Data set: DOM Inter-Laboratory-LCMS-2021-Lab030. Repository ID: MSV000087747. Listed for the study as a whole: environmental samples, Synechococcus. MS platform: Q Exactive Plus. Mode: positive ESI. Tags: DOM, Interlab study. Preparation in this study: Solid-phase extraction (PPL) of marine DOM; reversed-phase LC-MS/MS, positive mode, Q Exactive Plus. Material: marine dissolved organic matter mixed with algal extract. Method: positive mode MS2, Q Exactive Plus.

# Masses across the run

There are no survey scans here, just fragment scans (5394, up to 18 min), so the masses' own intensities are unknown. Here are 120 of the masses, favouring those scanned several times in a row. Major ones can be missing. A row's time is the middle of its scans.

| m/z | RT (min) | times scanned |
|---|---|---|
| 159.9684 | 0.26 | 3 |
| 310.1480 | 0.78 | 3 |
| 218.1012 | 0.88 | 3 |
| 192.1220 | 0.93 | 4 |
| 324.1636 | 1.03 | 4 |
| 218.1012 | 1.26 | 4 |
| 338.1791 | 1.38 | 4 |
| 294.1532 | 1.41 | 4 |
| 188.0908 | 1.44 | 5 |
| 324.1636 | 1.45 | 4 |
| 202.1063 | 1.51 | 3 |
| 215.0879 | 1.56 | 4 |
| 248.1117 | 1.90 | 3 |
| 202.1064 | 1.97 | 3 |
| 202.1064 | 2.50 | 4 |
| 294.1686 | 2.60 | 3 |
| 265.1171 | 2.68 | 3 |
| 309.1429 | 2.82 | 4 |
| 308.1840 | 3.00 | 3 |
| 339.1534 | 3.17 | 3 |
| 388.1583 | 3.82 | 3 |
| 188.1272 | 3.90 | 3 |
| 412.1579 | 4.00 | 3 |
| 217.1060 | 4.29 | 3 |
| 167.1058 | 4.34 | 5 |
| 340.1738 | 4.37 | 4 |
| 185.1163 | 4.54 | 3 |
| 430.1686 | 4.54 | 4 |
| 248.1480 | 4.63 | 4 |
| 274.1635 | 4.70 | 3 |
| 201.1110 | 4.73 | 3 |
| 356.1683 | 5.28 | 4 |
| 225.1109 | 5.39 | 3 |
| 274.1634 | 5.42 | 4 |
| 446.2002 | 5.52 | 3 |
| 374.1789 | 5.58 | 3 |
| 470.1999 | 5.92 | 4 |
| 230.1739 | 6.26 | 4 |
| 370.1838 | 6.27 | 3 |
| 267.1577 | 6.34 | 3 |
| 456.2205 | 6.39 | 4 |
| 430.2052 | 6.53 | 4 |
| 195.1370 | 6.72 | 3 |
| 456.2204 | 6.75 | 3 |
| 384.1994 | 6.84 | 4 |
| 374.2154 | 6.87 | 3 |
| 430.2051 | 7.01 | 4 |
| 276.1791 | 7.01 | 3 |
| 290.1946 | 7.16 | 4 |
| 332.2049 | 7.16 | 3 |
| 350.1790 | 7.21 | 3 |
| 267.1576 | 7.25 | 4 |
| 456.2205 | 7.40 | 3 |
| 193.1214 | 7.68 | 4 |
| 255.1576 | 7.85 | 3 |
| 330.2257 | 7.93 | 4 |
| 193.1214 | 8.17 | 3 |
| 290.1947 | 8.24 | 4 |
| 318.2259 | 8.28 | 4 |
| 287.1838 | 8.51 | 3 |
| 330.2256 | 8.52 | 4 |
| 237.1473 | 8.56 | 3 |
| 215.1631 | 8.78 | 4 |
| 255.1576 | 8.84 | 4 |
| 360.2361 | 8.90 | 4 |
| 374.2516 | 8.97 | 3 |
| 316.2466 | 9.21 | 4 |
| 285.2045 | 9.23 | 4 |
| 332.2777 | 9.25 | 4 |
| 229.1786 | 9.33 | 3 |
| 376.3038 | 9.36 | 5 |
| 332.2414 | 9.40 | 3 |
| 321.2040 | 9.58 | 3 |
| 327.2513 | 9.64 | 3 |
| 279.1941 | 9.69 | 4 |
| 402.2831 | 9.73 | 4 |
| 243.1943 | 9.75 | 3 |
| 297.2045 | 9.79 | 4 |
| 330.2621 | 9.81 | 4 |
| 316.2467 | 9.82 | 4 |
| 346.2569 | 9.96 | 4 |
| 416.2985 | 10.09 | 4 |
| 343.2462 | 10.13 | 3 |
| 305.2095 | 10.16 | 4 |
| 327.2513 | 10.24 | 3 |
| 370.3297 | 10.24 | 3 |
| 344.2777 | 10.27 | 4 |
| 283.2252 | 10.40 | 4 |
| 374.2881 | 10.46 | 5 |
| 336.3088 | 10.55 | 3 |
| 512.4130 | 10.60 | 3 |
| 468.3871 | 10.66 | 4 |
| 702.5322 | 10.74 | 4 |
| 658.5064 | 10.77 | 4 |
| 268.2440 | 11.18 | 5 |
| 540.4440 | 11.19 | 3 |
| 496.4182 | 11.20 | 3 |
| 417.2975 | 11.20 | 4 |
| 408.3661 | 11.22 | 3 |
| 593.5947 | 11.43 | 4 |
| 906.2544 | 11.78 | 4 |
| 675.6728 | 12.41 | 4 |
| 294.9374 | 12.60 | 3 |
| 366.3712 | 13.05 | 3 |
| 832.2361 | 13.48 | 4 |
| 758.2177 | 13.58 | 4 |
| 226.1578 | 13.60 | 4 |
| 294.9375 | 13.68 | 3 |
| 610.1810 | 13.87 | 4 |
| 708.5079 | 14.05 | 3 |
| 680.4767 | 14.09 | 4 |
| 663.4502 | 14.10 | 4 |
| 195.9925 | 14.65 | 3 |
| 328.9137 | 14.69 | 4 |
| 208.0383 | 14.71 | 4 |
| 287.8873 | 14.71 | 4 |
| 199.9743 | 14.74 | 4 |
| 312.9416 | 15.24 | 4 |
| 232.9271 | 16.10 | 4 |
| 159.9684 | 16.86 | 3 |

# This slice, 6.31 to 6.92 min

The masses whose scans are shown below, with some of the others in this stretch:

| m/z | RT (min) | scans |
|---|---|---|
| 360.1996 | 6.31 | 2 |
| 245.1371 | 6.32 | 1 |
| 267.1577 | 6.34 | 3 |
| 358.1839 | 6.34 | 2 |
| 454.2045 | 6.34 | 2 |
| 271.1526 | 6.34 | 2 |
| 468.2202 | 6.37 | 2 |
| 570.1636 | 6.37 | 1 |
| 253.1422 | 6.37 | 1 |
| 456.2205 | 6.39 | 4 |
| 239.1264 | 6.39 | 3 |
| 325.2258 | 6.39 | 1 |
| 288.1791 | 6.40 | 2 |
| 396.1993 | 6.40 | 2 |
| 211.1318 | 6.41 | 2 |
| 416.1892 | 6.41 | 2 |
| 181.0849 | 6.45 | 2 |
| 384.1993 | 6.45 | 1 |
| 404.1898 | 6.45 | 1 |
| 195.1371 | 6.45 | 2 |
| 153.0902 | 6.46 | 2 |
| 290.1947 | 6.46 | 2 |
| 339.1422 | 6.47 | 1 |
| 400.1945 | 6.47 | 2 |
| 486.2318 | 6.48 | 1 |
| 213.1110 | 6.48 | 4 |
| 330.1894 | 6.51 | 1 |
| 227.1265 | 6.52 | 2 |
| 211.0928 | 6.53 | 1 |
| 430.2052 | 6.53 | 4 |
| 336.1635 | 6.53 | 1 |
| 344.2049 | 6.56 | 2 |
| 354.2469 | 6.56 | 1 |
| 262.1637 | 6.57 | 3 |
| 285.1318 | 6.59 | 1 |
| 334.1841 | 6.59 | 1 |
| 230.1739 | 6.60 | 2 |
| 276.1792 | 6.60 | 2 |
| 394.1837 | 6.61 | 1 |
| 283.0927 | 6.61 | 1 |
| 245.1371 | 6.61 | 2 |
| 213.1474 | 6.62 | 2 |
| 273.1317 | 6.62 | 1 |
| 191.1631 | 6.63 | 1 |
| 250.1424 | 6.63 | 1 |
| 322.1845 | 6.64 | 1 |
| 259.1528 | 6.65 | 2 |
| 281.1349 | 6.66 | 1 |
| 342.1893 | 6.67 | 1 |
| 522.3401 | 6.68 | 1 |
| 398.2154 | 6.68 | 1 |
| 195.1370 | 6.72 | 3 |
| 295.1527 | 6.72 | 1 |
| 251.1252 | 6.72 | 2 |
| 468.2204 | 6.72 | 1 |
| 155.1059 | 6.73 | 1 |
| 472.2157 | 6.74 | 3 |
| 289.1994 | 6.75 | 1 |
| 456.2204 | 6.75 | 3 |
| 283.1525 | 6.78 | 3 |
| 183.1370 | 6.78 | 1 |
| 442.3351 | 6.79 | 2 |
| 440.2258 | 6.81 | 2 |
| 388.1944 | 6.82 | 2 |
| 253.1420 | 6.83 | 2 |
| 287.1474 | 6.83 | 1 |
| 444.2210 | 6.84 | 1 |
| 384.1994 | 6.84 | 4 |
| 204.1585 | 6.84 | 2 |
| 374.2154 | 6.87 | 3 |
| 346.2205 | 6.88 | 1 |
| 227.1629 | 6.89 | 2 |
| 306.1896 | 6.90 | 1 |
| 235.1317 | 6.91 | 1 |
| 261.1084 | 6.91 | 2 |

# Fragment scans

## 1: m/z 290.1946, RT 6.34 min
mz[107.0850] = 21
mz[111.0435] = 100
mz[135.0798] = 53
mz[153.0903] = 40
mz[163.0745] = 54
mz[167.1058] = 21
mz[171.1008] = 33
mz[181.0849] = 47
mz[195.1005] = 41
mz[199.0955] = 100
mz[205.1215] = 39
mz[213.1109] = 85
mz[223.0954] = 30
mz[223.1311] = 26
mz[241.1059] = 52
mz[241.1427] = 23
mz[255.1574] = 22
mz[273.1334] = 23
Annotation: Ion C14H28NO5+, likely [M+NH4]+ of C14H24O5; structure open. Confidence 0.86.
Peaks: 107.0850 = C8H11+; 111.0435 = C6H7O2+; 135.0798 = C9H11O+; 153.0903 = C9H13O2+; 171.1008 = C9H15O3+ (loss of C5H13NO2); 195.1005 = C11H15O3+; 205.1215 = C13H17O2+; 213.1109 = C11H17O4+; 223.1311 = C13H19O3+; 241.1427 = C13H21O4+; 255.1574 = C14H23O4+ (loss of H2O + NH3)

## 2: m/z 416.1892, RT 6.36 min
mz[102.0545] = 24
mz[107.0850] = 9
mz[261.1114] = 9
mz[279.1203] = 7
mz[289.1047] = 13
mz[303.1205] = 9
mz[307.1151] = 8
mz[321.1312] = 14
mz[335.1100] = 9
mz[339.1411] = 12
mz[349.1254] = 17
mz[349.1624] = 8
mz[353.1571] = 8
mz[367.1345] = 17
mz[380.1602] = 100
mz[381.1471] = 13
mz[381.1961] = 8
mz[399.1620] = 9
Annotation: Ion formula C19H30NO9+; adduct and structure open.

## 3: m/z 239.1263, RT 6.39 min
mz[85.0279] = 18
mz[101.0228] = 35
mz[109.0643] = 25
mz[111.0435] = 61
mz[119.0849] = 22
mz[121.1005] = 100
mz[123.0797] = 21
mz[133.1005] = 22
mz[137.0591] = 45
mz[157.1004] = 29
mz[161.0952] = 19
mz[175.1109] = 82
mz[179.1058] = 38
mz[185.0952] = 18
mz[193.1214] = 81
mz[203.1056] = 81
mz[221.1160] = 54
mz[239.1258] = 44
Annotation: Ion formula C13H19O4+; adduct and structure open. Confidence 1.00.
Peaks: 85.0279 = C4H5O2+ (loss of C9H14O2); 101.0228 = C4H5O3+ (loss of C9H14O); 109.0643 = C7H9O+ (loss of C6H10O3); 111.0435 = C6H7O2+ (loss of C7H12O2); 119.0849 = C9H11+ (loss of C4H8O4); 121.1005 = C9H13+ (loss of C4H6O4); 123.0797 = C8H11O+ (loss of C5H8O3); 133.1005 = C10H13+ (loss of C3H6O4); 137.0591 = C8H9O2+ (loss of C5H10O2); 157.1004 = C12H13+; 161.0952 = C11H13O+ (loss of C2H6O3); 175.1109 = C12H15O+ (loss of CH2O2 + H2O); 179.1058 = C11H15O2+ (loss of C2H4O2); 185.0952 = C13H13O+ (loss of 3 H2O); 193.1214 = C12H17O2+ (loss of CH2O2); 203.1056 = C13H15O2+ (loss of 2 H2O); 221.1160 = C13H17O3+ (loss of H2O); 239.1258 = C13H19O4+ (precursor)

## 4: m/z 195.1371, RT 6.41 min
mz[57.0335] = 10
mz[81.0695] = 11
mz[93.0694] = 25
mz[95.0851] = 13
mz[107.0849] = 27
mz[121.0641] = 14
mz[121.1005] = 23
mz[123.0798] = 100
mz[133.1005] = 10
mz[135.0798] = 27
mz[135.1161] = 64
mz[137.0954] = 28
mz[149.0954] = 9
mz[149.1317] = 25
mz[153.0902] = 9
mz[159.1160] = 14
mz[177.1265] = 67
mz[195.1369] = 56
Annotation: Ion formula C12H19O2+; adduct and structure open. Confidence 1.00.
Peaks: 57.0335 = C3H5O+ (loss of C9H14O); 81.0695 = C6H9+ (loss of C6H10O2); 93.0694 = C7H9+ (loss of C5H10O2); 95.0851 = C7H11+ (loss of C5H8O2); 107.0849 = C8H11+ (loss of C4H8O2); 121.0641 = C8H9O+ (loss of C4H10O); 121.1005 = C9H13+ (loss of C3H6O2); 123.0798 = C8H11O+ (loss of C4H8O); 133.1005 = C10H13+ (loss of C2H6O2); 135.0798 = C9H11O+ (loss of C3H8O); 135.1161 = C10H15+ (loss of C2H4O2); 137.0954 = C9H13O+ (loss of C3H6O); 149.0954 = C10H13O+ (loss of C2H6O); 149.1317 = C11H17+ (loss of CH2O2); 153.0902 = C9H13O2+ (loss of C3H6); 159.1160 = C12H15+ (loss of 2 H2O); 177.1265 = C12H17O+ (loss of H2O); 195.1369 = C12H19O2+ (precursor)

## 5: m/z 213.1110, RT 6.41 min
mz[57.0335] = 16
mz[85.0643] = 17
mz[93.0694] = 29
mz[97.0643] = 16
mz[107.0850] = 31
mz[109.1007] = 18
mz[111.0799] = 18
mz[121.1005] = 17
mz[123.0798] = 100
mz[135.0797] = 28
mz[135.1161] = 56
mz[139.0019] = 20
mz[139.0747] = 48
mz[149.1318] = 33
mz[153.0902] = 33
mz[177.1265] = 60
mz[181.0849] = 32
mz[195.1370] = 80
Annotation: Ion formula C11H17O4+; adduct and structure open. Confidence 0.99.
Peaks: 57.0335 = C3H5O+ (loss of C8H12O3); 85.0643 = C5H9O+ (loss of C6H8O3); 93.0694 = C7H9+ (loss of C4H8O4); 97.0643 = C6H9O+ (loss of C5H8O3); 107.0850 = C8H11+ (loss of C3H6O4); 109.1007 = C8H13+ (loss of C3H4O4); 111.0799 = C7H11O+ (loss of C4H6O3); 121.1005 = C9H13+ (loss of C2H4O4); 123.0798 = C8H11O+ (loss of C3H6O3); 135.0797 = C9H11O+ (loss of C2H6O3); 135.1161 = C10H15+ (loss of CH2O4); 139.0747 = C8H11O2+ (loss of C3H6O2); 153.0902 = C9H13O2+ (loss of C2H4O2); 181.0849 = C10H13O3+ (loss of CH4O)

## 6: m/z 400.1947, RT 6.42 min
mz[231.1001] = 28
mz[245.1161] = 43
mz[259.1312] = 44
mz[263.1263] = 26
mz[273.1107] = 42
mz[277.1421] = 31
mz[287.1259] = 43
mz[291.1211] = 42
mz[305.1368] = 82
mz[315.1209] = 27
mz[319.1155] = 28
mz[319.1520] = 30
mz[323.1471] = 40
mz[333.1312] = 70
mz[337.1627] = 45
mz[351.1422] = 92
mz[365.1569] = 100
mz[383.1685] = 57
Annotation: Ion C19H30NO8+, likely [M+NH4]+ of C19H26O8; structure open. Confidence 0.96.
Peaks: 259.1312 = C16H19O3+; 263.1263 = C15H19O4+ (loss of C4H11NO4); 273.1107 = C16H17O4+; 277.1421 = C16H21O4+ (loss of C3H9NO4); 287.1259 = C17H19O4+; 291.1211 = C16H19O5+; 305.1368 = C17H21O5+; 315.1209 = C18H19O5+; 319.1155 = C17H19O6+; 319.1520 = C18H23O5+; 323.1471 = C17H23O6+ (loss of C2H7NO2); 333.1312 = C18H21O6+; 337.1627 = C18H25O6+ (loss of CH5NO2); 351.1422 = C18H23O7+; 365.1569 = C19H25O7+ (loss of H2O + NH3); 383.1685 = C19H27O8+ (loss of NH3)

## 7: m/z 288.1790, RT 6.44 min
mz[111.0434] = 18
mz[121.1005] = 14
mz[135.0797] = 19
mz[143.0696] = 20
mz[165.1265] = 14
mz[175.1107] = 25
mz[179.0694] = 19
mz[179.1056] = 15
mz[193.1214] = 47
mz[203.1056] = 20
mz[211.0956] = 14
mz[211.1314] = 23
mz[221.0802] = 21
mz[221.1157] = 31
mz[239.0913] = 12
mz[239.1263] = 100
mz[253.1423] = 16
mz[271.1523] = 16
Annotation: Ion formula C14H26NO5+; adduct and structure open. Confidence 1.00.
Peaks: 111.0434 = C6H7O2+ (loss of C8H19NO3); 121.1005 = C9H13+ (loss of C5H13NO5); 135.0797 = C9H11O+; 143.0696 = C7H11O3+ (loss of C7H15NO2); 165.1265 = C11H17O+ (loss of C3H9NO4); 175.1107 = C12H15O+; 179.1056 = C11H15O2+; 193.1214 = C12H17O2+; 203.1056 = C13H15O2+; 211.0956 = C11H15O4+; 211.1314 = C12H19O3+ (loss of C2H7NO2); 221.1157 = C13H17O3+; 239.1263 = C13H19O4+; 253.1423 = C14H21O4+ (loss of H2O + NH3); 271.1523 = C14H23O5+ (loss of NH3)

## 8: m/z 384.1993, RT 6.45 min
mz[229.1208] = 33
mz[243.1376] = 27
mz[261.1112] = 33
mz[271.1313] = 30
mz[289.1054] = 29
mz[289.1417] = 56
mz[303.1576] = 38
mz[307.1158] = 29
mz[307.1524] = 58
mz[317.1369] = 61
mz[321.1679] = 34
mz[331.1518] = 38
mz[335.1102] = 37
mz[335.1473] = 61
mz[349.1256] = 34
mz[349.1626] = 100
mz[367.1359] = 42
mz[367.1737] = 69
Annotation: Ion C19H30NO7+, likely [M+NH4]+ of C19H26O7; structure open. Confidence 0.98.
Peaks: 243.1376 = C16H19O2+; 271.1313 = C17H19O3+; 289.1054 = C16H17O5+; 289.1417 = C17H21O4+; 303.1576 = C18H23O4+; 307.1158 = C16H19O6+; 307.1524 = C17H23O5+ (loss of C2H7NO2); 317.1369 = C18H21O5+; 321.1679 = C18H25O5+ (loss of CH5NO2); 331.1518 = C19H23O5+ (loss of 2 H2O + NH3); 335.1473 = C18H23O6+; 349.1626 = C19H25O6+ (loss of H2O + NH3); 367.1737 = C19H27O7+ (loss of NH3)

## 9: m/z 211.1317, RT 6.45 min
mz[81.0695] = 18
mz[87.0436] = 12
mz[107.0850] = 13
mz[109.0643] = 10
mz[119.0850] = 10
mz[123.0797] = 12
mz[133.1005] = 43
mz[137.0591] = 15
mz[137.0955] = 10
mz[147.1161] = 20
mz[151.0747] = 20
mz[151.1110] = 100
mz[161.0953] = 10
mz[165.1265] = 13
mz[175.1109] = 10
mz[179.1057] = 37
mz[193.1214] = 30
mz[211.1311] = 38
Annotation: Ion formula C12H19O3+; adduct and structure open. Confidence 1.00.
Peaks: 81.0695 = C6H9+ (loss of C6H10O3); 87.0436 = C4H7O2+ (loss of C8H12O); 107.0850 = C8H11+ (loss of C4H8O3); 109.0643 = C7H9O+ (loss of C5H10O2); 119.0850 = C9H11+ (loss of C3H8O3); 123.0797 = C8H11O+ (loss of C4H8O2); 133.1005 = C10H13+ (loss of C2H6O3); 137.0591 = C8H9O2+ (loss of C4H10O); 137.0955 = C9H13O+ (loss of C3H6O2); 147.1161 = C11H15+ (loss of CH2O2 + H2O); 151.0747 = C9H11O2+ (loss of C3H8O); 151.1110 = C10H15O+ (loss of C2H4O2); 161.0953 = C11H13O+; 165.1265 = C11H17O+ (loss of CH2O2); 175.1109 = C12H15O+ (loss of 2 H2O); 179.1057 = C11H15O2+ (loss of CH4O); 193.1214 = C12H17O2+ (loss of H2O); 211.1311 = C12H19O3+ (precursor)

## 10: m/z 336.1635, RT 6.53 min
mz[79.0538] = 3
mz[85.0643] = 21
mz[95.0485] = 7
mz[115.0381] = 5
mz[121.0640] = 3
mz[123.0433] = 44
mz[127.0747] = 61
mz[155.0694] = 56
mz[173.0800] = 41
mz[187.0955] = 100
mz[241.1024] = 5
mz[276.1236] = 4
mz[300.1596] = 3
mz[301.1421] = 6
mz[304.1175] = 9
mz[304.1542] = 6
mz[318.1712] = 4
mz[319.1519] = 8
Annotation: Ion C14H26NO8+, likely [M+NH4]+ of C14H22O8; structure open. Confidence 0.97. Likely class: Carboxylic acids and derivatives.
Peaks: 85.0643 = C5H9O+; 95.0485 = C6H7O+; 115.0381 = C5H7O3+; 123.0433 = C7H7O2+; 127.0747 = C7H11O2+; 155.0694 = C8H11O3+ (loss of C6H15NO5); 173.0800 = C8H13O4+ (loss of C6H13NO4); 187.0955 = C9H15O4+ (loss of C5H11NO4)

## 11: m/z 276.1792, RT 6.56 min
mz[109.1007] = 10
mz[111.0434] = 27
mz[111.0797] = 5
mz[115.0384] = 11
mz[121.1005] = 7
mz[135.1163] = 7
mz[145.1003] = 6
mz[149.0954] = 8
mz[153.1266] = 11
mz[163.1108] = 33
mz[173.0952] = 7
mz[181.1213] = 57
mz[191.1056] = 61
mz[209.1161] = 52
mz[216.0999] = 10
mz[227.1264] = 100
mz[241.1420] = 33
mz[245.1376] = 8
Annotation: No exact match. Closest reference: 4-Oxododecanedioic acid, O=C(O)CCCCCCCC(=O)CCC(=O)O ([M+NH4]+ 262.1649), shifted by +14.0157 (+CH2). So [M+NH4]+ of C13H22O5. The link is tentative.
Peaks: 109.1007 = C8H13+ (loss of C5H13NO5); 111.0434 = C6H7O2+; 111.0797 = C7H11O+ (loss of C6H15NO4); 121.1005 = C9H13+; 135.1163 = C10H15+; 145.1003 = C11H13+; 149.0954 = C10H13O+; 153.1266 = C10H17O+ (loss of C3H9NO4); 163.1108 = C11H15O+; 173.0952 = C12H13O+; 181.1213 = C11H17O2+; 191.1056 = C12H15O2+; 209.1161 = C12H17O3+; 227.1264 = C12H19O4+; 241.1420 = C13H21O4+ (loss of H2O + NH3)

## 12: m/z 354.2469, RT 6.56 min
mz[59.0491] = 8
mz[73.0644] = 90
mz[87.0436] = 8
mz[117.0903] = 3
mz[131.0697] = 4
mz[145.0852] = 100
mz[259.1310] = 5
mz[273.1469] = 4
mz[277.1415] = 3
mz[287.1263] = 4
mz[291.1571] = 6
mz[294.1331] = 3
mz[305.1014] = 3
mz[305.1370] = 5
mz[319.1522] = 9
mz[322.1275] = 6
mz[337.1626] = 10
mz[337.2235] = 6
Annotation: Ion C16H36NO7+, likely [M+NH4]+ of C16H32O7; structure open. Confidence 0.98. Likely class: Organooxygen compounds.
Peaks: 59.0491 = C3H7O+; 73.0644 = C4H9O+; 87.0436 = C4H7O2+; 131.0697 = C6H11O3+; 145.0852 = C7H13O3+

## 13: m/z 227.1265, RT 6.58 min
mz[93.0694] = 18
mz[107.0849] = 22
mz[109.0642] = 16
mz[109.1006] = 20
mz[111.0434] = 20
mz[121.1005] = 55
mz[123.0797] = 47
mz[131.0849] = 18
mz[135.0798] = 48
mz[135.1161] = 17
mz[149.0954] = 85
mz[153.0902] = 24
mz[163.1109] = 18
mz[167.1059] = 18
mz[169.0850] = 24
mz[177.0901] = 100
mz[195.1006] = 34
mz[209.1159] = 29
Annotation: Level 3: related to the [M+H]+ ion of Methyl jasmonate, CCC=CCC1C(=O)CCC1CC(=O)OC, with +O -CH2 (+1.9793 Da). Likely C12H18O4, observed as [M+H]+. The scaffold is a hypothesis.
Peaks: 93.0694 = C7H9+ (loss of C5H10O4); 107.0849 = C8H11+ (loss of C4H8O4); 109.0642 = C7H9O+ (loss of C5H10O3); 109.1006 = C8H13+ (loss of C4H6O4); 111.0434 = C6H7O2+ (loss of C6H12O2); 121.1005 = C9H13+ (loss of C3H6O4); 123.0797 = C8H11O+ (loss of C4H8O3); 131.0849 = C10H11+; 135.0798 = C9H11O+ (loss of C3H8O3); 149.0954 = C10H13O+ (loss of C2H6O3); 153.0902 = C9H13O2+ (loss of C3H6O2); 163.1109 = C11H15O+ (loss of CH2O2 + H2O); 167.1059 = C10H15O2+ (loss of C2H4O2); 169.0850 = C9H13O3+ (loss of C3H6O); 177.0901 = C11H13O2+; 195.1006 = C11H15O3+ (loss of CH4O); 209.1159 = C12H17O3+ (loss of H2O)

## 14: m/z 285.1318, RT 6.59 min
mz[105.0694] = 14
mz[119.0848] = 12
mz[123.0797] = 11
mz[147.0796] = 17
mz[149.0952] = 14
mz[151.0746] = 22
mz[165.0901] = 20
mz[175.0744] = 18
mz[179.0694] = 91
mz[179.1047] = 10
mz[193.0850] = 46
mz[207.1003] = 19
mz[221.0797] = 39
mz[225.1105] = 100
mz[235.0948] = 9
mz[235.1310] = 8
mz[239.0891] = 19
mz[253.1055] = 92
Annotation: Ion C14H21O6+, likely [M+H]+ of C14H20O6; structure open. Confidence 0.98.
Peaks: 105.0694 = C8H9+ (loss of C6H12O6); 119.0848 = C9H11+ (loss of C5H10O6); 123.0797 = C8H11O+ (loss of C6H10O5); 147.0796 = C10H11O+ (loss of C4H10O5); 149.0952 = C10H13O+ (loss of C4H8O5); 151.0746 = C9H11O2+ (loss of C5H10O4); 165.0901 = C10H13O2+ (loss of C4H8O4); 175.0744 = C11H11O2+; 179.0694 = C10H11O3+ (loss of C4H10O3); 179.1047 = C11H15O2+ (loss of C3H6O4); 193.0850 = C11H13O3+ (loss of C3H8O3); 207.1003 = C12H15O3+ (loss of C2H6O3); 221.0797 = C12H13O4+; 225.1105 = C12H17O4+ (loss of C2H4O2); 235.0948 = C13H15O4+; 239.0891 = C12H15O5+ (loss of C2H6O); 253.1055 = C13H17O5+ (loss of CH4O)

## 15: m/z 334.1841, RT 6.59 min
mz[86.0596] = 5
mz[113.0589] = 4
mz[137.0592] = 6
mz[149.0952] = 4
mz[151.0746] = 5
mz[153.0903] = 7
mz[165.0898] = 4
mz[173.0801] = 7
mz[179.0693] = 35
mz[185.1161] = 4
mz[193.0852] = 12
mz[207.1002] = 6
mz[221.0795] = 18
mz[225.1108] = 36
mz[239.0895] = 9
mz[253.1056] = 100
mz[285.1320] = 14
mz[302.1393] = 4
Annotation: Ion C15H28NO7+, likely [M+NH4]+ of C15H24O7; structure open. Confidence 0.94.
Peaks: 113.0589 = C6H9O2+; 137.0592 = C8H9O2+; 151.0746 = C9H11O2+; 153.0903 = C9H13O2+ (loss of C6H15NO5); 165.0898 = C10H13O2+; 173.0801 = C8H13O4+ (loss of C7H15NO3); 179.0693 = C10H11O3+; 185.1161 = C10H17O3+ (loss of C5H11NO4); 207.1002 = C12H15O3+; 221.0795 = C12H13O4+; 225.1108 = C12H17O4+; 239.0895 = C12H15O5+; 253.1056 = C13H17O5+; 285.1320 = C14H21O6+

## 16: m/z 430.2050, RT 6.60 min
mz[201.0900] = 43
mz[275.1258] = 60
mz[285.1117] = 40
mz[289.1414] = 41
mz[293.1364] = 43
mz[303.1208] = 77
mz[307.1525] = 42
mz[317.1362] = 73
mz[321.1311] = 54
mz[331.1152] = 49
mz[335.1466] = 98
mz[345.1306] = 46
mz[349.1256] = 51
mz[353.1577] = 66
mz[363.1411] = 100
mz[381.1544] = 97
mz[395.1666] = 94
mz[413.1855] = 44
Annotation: Ion C20H32NO9+, likely [M+NH4]+ of C20H28O9; structure open. Confidence 0.97.
Peaks: 201.0900 = C13H13O2+; 289.1414 = C17H21O4+; 293.1364 = C16H21O5+ (loss of C4H11NO4); 303.1208 = C17H19O5+; 307.1525 = C17H23O5+ (loss of C3H9NO4); 317.1362 = C18H21O5+; 321.1311 = C17H21O6+; 331.1152 = C18H19O6+; 335.1466 = C18H23O6+; 345.1306 = C19H21O6+; 349.1256 = C18H21O7+; 353.1577 = C18H25O7+ (loss of C2H7NO2); 363.1411 = C19H23O7+

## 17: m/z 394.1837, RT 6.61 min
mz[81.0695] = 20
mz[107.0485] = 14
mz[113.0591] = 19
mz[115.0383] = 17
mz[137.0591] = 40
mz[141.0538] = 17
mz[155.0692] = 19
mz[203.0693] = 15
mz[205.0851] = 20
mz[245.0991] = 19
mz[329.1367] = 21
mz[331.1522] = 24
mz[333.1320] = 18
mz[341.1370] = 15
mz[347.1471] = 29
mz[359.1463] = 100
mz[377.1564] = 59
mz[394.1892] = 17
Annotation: Ion C20H28NO7+, likely [M+NH4]+ of C20H24O7; structure open. Confidence 0.99.
Peaks: 81.0695 = C6H9+; 107.0485 = C7H7O+; 113.0591 = C6H9O2+; 115.0383 = C5H7O3+; 137.0591 = C8H9O2+; 141.0538 = C7H9O3+; 155.0692 = C8H11O3+; 203.0693 = C12H11O3+ (loss of C8H17NO4); 205.0851 = C12H13O3+ (loss of C8H15NO4); 329.1367 = C19H21O5+; 331.1522 = C19H23O5+ (loss of CH5NO2); 333.1320 = C18H21O6+ (loss of C2H7NO); 341.1370 = C20H21O5+ (loss of 2 H2O + NH3); 347.1471 = C19H23O6+ (loss of CH5NO); 359.1463 = C20H23O6+ (loss of H2O + NH3); 377.1564 = C20H25O7+ (loss of NH3)

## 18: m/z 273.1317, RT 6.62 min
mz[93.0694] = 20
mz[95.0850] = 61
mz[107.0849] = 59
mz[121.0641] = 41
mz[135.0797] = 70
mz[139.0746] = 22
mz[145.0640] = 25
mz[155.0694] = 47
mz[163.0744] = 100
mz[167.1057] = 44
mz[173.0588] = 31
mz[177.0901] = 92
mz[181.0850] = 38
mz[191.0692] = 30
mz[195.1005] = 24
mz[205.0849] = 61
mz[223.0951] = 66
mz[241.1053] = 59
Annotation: Ion formula C13H21O6+; adduct and structure open. Confidence 1.00.
Peaks: 93.0694 = C7H9+ (loss of C6H12O6); 95.0850 = C7H11+ (loss of C6H10O6); 107.0849 = C8H11+ (loss of C5H10O6); 121.0641 = C8H9O+ (loss of C5H12O5); 135.0797 = C9H11O+ (loss of C4H10O5); 139.0746 = C8H11O2+ (loss of C5H10O4); 145.0640 = C10H9O+; 155.0694 = C8H11O3+ (loss of C5H10O3); 163.0744 = C10H11O2+; 167.1057 = C10H15O2+ (loss of C3H6O4); 173.0588 = C11H9O2+; 177.0901 = C11H13O2+; 181.0850 = C10H13O3+ (loss of C3H8O3); 191.0692 = C11H11O3+; 195.1005 = C11H15O3+ (loss of C2H6O3); 205.0849 = C12H13O3+; 223.0951 = C12H15O4+; 241.1053 = C12H17O5+ (loss of CH4O)

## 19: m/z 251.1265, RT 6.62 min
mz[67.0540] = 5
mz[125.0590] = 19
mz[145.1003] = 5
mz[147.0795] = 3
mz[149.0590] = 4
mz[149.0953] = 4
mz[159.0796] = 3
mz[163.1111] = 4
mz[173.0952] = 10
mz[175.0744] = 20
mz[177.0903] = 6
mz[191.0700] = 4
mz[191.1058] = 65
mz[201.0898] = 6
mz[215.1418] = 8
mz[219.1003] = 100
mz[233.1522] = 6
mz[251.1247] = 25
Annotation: Ion formula C14H19O4+; adduct and structure open. Confidence 1.00.
Peaks: 67.0540 = C5H7+ (loss of C9H12O4); 125.0590 = C7H9O2+ (loss of C7H10O2); 145.1003 = C11H13+ (loss of C3H6O4); 163.1111 = C11H15O+ (loss of C3H4O3); 173.0952 = C12H13O+ (loss of C2H6O3); 175.0744 = C11H11O2+ (loss of C3H8O2); 177.0903 = C11H13O2+ (loss of C3H6O2); 191.1058 = C12H15O2+ (loss of C2H4O2); 201.0898 = C13H13O2+; 219.1003 = C13H15O3+ (loss of CH4O); 251.1247 = C14H19O4+ (precursor)

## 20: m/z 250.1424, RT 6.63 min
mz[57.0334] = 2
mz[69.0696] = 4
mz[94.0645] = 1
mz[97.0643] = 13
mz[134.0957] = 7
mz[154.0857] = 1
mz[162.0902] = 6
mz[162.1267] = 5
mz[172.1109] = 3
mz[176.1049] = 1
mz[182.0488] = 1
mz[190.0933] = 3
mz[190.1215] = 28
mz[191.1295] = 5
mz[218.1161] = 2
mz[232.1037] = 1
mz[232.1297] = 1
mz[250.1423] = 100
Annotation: Ion formula C14H20NO3+; adduct and structure open. Confidence 1.00.
Peaks: 57.0334 = C3H5O+ (loss of C11H15NO2); 69.0696 = C5H9+ (loss of C9H11NO3); 94.0645 = C6H8N+ (loss of C8H12O3); 97.0643 = C6H9O+ (loss of C8H11NO2); 134.0957 = C9H12N+ (loss of C5H8O3); 162.0902 = C10H12NO+ (loss of C4H8O2); 162.1267 = C11H16N+ (loss of C3H4O3); 172.1109 = C12H14N+ (loss of C2H6O3); 190.1215 = C12H16NO+ (loss of C2H4O2); 191.1295 = C12H17NO+•; 218.1161 = C13H16NO2+ (loss of CH4O); 250.1423 = C14H20NO3+ (precursor)

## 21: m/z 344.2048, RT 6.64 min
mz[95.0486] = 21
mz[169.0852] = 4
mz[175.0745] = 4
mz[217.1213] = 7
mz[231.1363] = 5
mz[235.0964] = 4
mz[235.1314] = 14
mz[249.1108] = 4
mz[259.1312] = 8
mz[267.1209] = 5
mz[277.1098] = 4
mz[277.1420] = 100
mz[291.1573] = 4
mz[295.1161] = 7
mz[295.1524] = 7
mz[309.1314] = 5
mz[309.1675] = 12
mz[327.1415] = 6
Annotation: Ion C17H30NO6+, likely [M+NH4]+ of C17H26O6; structure open. Confidence 1.00.
Peaks: 95.0486 = C6H7O+; 175.0745 = C11H11O2+; 217.1213 = C14H17O2+; 231.1363 = C15H19O2+; 235.1314 = C14H19O3+; 249.1108 = C14H17O4+; 259.1312 = C16H19O3+; 267.1209 = C14H19O5+; 277.1420 = C16H21O4+; 295.1524 = C16H23O5+; 309.1675 = C17H25O5+ (loss of H2O + NH3)

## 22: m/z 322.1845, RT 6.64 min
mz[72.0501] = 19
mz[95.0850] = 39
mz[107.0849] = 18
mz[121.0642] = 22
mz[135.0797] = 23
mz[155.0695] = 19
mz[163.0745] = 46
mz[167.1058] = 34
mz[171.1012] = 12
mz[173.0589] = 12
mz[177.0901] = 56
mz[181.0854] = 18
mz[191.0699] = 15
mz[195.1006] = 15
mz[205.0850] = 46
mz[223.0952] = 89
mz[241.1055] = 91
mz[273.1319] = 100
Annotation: Ion C14H28NO7+, likely [M+NH4]+ of C14H24O7; structure open. Confidence 0.99.
Peaks: 95.0850 = C7H11+; 107.0849 = C8H11+; 121.0642 = C8H9O+; 135.0797 = C9H11O+; 155.0695 = C8H11O3+; 163.0745 = C10H11O2+; 167.1058 = C10H15O2+; 171.1012 = C9H15O3+ (loss of C5H13NO4); 173.0589 = C11H9O2+; 177.0901 = C11H13O2+; 191.0699 = C11H11O3+; 195.1006 = C11H15O3+; 205.0850 = C12H13O3+; 223.0952 = C12H15O4+; 241.1055 = C12H17O5+; 273.1319 = C13H21O6+

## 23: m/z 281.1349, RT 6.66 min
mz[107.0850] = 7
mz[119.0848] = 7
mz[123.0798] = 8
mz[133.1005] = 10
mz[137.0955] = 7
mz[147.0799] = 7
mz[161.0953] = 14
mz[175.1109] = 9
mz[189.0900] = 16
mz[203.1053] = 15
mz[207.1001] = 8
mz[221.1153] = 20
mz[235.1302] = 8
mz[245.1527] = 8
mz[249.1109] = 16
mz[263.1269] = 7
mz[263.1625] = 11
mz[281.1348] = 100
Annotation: Appears at about the same time as scan 11, and the two masses fit one molecule, C13H22O5, as [M+NH4]+ there and [M+Na]+ here. That would make the ion C13H22NaO5+.
Peaks: 107.0850 = C8H11+ (loss of C5H11NaO5); 119.0848 = C9H11+; 123.0798 = C8H11O+ (loss of C5H11NaO4); 133.1005 = C10H13+; 137.0955 = C9H13O+ (loss of C4H9NaO4); 147.0799 = C10H11O+; 161.0953 = C11H13O+; 175.1109 = C12H15O+; 189.0900 = C12H13O2+; 203.1053 = C13H15O2+; 207.1001 = C12H15O3+; 221.1153 = C13H17O3+; 281.1348 = C13H22NaO5+ (precursor)

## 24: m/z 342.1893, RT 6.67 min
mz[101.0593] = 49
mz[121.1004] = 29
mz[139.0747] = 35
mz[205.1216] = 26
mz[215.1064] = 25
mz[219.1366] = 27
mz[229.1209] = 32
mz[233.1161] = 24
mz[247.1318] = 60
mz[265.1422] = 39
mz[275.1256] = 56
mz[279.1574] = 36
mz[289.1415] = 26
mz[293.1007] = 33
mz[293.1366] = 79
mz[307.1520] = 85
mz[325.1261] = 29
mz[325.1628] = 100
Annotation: Ion C17H28NO6+, likely [M+NH4]+ of C17H24O6; structure open. Confidence 0.96.
Peaks: 101.0593 = C5H9O2+; 121.1004 = C9H13+; 139.0747 = C8H11O2+; 205.1216 = C13H17O2+ (loss of C4H11NO4); 215.1064 = C14H15O2+; 219.1366 = C14H19O2+ (loss of C3H9NO4); 229.1209 = C15H17O2+; 233.1161 = C14H17O3+; 247.1318 = C15H19O3+; 265.1422 = C15H21O4+ (loss of C2H7NO2); 275.1256 = C16H19O4+; 279.1574 = C16H23O4+ (loss of CH5NO2); 289.1415 = C17H21O4+ (loss of 2 H2O + NH3); 293.1366 = C16H21O5+; 307.1520 = C17H23O5+ (loss of H2O + NH3); 325.1628 = C17H25O6+ (loss of NH3)

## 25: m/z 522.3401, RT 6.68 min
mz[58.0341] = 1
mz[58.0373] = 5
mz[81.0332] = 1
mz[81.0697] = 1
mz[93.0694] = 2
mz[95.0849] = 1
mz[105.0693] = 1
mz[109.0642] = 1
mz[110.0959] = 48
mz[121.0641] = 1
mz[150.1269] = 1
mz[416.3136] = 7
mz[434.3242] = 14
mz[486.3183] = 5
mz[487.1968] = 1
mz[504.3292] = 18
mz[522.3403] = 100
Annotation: Ion formula C29H48NO7+; adduct and structure open. Confidence 0.99.
Peaks: 110.0959 = C7H12N+; 416.3136 = C26H42NO3+ (loss of C3H6O4); 434.3242 = C26H44NO4+ (loss of C3H4O3); 486.3183 = C29H44NO5+ (loss of 2 H2O); 504.3292 = C29H46NO6+ (loss of H2O); 522.3403 = C29H48NO7+ (precursor)

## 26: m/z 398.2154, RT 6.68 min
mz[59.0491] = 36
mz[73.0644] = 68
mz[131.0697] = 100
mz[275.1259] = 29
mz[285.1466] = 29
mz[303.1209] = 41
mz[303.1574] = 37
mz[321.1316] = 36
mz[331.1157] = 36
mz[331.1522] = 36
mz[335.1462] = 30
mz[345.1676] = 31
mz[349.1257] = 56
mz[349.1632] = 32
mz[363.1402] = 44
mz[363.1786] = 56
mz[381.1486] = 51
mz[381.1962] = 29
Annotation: Ion C20H32NO7+, likely [M+NH4]+ of C20H28O7; structure open. Confidence 0.98.
Peaks: 59.0491 = C3H7O+; 73.0644 = C4H9O+; 131.0697 = C6H11O3+; 285.1466 = C18H21O3+; 303.1209 = C17H19O5+; 303.1574 = C18H23O4+; 321.1316 = C17H21O6+; 331.1522 = C19H23O5+; 335.1462 = C18H23O6+; 345.1676 = C20H25O5+ (loss of 2 H2O + NH3); 349.1632 = C19H25O6+; 363.1786 = C20H27O6+ (loss of H2O + NH3)

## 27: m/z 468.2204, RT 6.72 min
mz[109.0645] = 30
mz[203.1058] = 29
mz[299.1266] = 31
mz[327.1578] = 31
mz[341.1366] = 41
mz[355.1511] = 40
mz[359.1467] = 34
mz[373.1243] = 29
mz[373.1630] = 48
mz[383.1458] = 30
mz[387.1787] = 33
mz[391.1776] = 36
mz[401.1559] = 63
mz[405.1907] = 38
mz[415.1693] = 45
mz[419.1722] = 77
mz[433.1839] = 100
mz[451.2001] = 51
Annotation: Ion C23H34NO9+, likely [M+NH4]+ of C23H30O9; structure open. Confidence 0.94.
Peaks: 109.0645 = C7H9O+; 203.1058 = C13H15O2+; 327.1578 = C20H23O4+; 341.1366 = C20H21O5+; 355.1511 = C21H23O5+; 359.1467 = C20H23O6+; 373.1630 = C21H25O6+; 383.1458 = C22H23O6+; 387.1787 = C22H27O6+; 433.1839 = C23H29O8+ (loss of H2O + NH3)

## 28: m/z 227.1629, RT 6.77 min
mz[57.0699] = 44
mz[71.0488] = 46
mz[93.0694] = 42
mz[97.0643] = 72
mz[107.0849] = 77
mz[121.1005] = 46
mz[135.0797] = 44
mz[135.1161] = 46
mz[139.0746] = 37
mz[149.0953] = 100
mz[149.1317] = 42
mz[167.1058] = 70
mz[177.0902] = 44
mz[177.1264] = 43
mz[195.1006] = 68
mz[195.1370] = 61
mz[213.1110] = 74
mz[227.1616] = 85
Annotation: Ion C13H23O3+, likely [M+H]+ of C13H22O3; structure open. Confidence 0.86.
Peaks: 57.0699 = C4H9+ (loss of C9H14O3); 71.0488 = C4H7O+ (loss of C9H16O2); 93.0694 = C7H9+ (loss of C6H14O3); 97.0643 = C6H9O+ (loss of C7H14O2); 107.0849 = C8H11+ (loss of C5H12O3); 121.1005 = C9H13+ (loss of C4H10O3); 135.1161 = C10H15+ (loss of C3H8O3); 139.0746 = C8H11O2+ (loss of C5H12O); 149.0953 = C10H13O+; 149.1317 = C11H17+ (loss of C2H6O3); 167.1058 = C10H15O2+ (loss of C3H8O); 177.1264 = C12H17O+; 195.1370 = C12H19O2+ (loss of CH4O); 227.1616 = C13H23O3+ (precursor)

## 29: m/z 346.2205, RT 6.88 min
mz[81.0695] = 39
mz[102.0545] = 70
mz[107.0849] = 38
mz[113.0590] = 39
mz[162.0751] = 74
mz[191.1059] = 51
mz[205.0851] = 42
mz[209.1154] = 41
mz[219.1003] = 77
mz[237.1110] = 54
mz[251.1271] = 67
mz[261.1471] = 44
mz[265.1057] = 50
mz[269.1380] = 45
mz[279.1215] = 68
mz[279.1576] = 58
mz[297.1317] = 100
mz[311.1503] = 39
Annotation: Ion formula C17H32NO6+; adduct and structure open. This scan alone may not settle the call. Confidence 0.96.
Peaks: 81.0695 = C6H9+; 107.0849 = C8H11+; 113.0590 = C6H9O2+; 162.0751 = C6H12NO4+ (loss of C11H20O2); 251.1271 = C14H19O4+; 261.1471 = C16H21O3+; 279.1576 = C16H23O4+

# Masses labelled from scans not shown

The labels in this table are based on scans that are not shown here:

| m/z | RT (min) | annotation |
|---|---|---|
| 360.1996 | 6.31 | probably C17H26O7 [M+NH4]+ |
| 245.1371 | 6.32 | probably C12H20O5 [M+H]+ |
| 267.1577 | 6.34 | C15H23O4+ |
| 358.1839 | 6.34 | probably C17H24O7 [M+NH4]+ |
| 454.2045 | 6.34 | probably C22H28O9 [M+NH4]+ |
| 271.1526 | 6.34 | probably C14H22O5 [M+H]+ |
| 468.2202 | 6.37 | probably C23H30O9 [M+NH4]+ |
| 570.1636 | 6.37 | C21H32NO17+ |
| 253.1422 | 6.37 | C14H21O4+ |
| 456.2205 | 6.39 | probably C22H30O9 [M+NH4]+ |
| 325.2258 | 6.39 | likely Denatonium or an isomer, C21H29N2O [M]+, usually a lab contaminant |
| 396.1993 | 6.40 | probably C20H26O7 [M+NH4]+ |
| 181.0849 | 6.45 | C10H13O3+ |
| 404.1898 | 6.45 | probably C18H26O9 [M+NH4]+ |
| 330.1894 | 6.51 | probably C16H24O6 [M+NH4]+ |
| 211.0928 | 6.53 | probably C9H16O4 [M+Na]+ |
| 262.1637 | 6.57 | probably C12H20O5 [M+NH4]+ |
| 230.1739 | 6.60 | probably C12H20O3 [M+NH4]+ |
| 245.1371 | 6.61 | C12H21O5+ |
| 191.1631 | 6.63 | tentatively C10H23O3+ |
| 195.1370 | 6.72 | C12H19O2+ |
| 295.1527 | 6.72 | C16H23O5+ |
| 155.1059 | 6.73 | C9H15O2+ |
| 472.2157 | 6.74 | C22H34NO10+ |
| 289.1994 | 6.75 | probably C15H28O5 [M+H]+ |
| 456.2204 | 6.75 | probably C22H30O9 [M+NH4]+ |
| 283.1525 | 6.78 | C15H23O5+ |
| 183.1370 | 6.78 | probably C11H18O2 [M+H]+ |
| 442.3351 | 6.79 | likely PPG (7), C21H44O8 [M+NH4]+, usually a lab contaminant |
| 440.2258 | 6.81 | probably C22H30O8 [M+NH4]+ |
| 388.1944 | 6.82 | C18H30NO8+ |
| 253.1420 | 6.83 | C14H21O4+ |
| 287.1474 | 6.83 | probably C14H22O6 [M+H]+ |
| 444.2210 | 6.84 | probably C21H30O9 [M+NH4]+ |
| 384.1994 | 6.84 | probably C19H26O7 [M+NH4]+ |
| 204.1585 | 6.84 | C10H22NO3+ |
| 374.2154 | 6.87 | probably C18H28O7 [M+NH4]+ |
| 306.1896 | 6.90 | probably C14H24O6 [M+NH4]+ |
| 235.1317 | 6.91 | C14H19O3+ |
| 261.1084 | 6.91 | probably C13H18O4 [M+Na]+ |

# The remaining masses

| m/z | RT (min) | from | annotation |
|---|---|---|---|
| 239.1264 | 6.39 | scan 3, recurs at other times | C13H19O4+ (perhaps background, or a peak's tail) |
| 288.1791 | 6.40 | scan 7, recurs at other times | C14H26NO5+ (perhaps background, or a peak's tail) |
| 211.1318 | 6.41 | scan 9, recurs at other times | C12H19O3+ (perhaps background, or a peak's tail) |
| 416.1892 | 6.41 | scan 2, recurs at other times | probably C19H30NO9+ (perhaps background, or a peak's tail) |
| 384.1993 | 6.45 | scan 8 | probably C19H26O7 [M+NH4]+ |
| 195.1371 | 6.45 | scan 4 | C12H19O2+ |
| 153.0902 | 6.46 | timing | probably [M+H-2H2O]+ of the molecule that gives 211.0928 (C9H16O4) |
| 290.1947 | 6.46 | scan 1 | probably C14H24O5 [M+NH4]+ |
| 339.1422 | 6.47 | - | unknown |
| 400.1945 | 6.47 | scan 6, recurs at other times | probably C19H26O8 [M+NH4]+ (perhaps background, or a peak's tail) |
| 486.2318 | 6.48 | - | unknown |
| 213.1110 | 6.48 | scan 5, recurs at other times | C11H17O4+ (perhaps background, or a peak's tail) |
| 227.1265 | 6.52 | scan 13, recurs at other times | probably C12H18O4 [M+H]+ (perhaps background, or a peak's tail) |
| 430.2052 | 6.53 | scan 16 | probably C20H28O9 [M+NH4]+ |
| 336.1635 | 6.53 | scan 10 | probably C14H22O8 [M+NH4]+ |
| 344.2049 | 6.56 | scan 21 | probably C17H26O6 [M+NH4]+ |
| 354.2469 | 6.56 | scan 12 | probably C16H32O7 [M+NH4]+ |
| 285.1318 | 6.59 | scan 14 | probably C14H20O6 [M+H]+ |
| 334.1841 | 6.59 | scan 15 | probably C15H24O7 [M+NH4]+ |
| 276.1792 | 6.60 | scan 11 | probably C13H22O5 [M+NH4]+ |
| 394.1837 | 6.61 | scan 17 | probably C20H24O7 [M+NH4]+ |
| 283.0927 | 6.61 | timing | probably [M+K]+ of the molecule that gives 262.1637 (C12H20O5) |
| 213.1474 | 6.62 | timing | probably [M+H]+ of the molecule that gives 230.1739 (C12H20O3) |
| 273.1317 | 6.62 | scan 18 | C13H21O6+ |
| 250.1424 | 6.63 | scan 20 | C14H20NO3+ |
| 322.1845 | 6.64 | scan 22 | probably C14H24O7 [M+NH4]+ |
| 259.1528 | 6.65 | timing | probably [M+H]+ of the molecule that gives 276.1792 (C13H22O5) |
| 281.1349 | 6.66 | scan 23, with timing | probably [M+Na]+ of the molecule that gives 276.1792 (C13H22O5) |
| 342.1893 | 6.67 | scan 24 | probably C17H24O6 [M+NH4]+ |
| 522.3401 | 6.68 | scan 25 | C29H48NO7+ |
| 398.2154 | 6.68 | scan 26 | probably C20H28O7 [M+NH4]+ |
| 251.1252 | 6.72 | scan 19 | C14H19O4+ |
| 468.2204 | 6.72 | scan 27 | probably C23H30O9 [M+NH4]+ |
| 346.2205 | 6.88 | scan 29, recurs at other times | probably C17H32NO6+ (perhaps background, or a peak's tail) |
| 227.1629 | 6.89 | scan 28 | probably C13H22O3 [M+H]+ |

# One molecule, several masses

- At 6.53 min, 2 masses probably come from one molecule, C9H16O4: 211.0928 [M+Na]+ and 153.0902 [M+H-2H2O]+.
- At 6.57 min, 2 masses probably come from one molecule, C12H20O5: 262.1637 [M+NH4]+ and 283.0927 [M+K]+.
- At 6.60 min, 2 masses probably come from one molecule, C12H20O3: 230.1739 [M+NH4]+ and 213.1474 [M+H]+.
- At 6.60 min, 3 masses probably come from one molecule, C13H22O5: 276.1792 [M+NH4]+, 259.1528 [M+H]+ and 281.1349 [M+Na]+.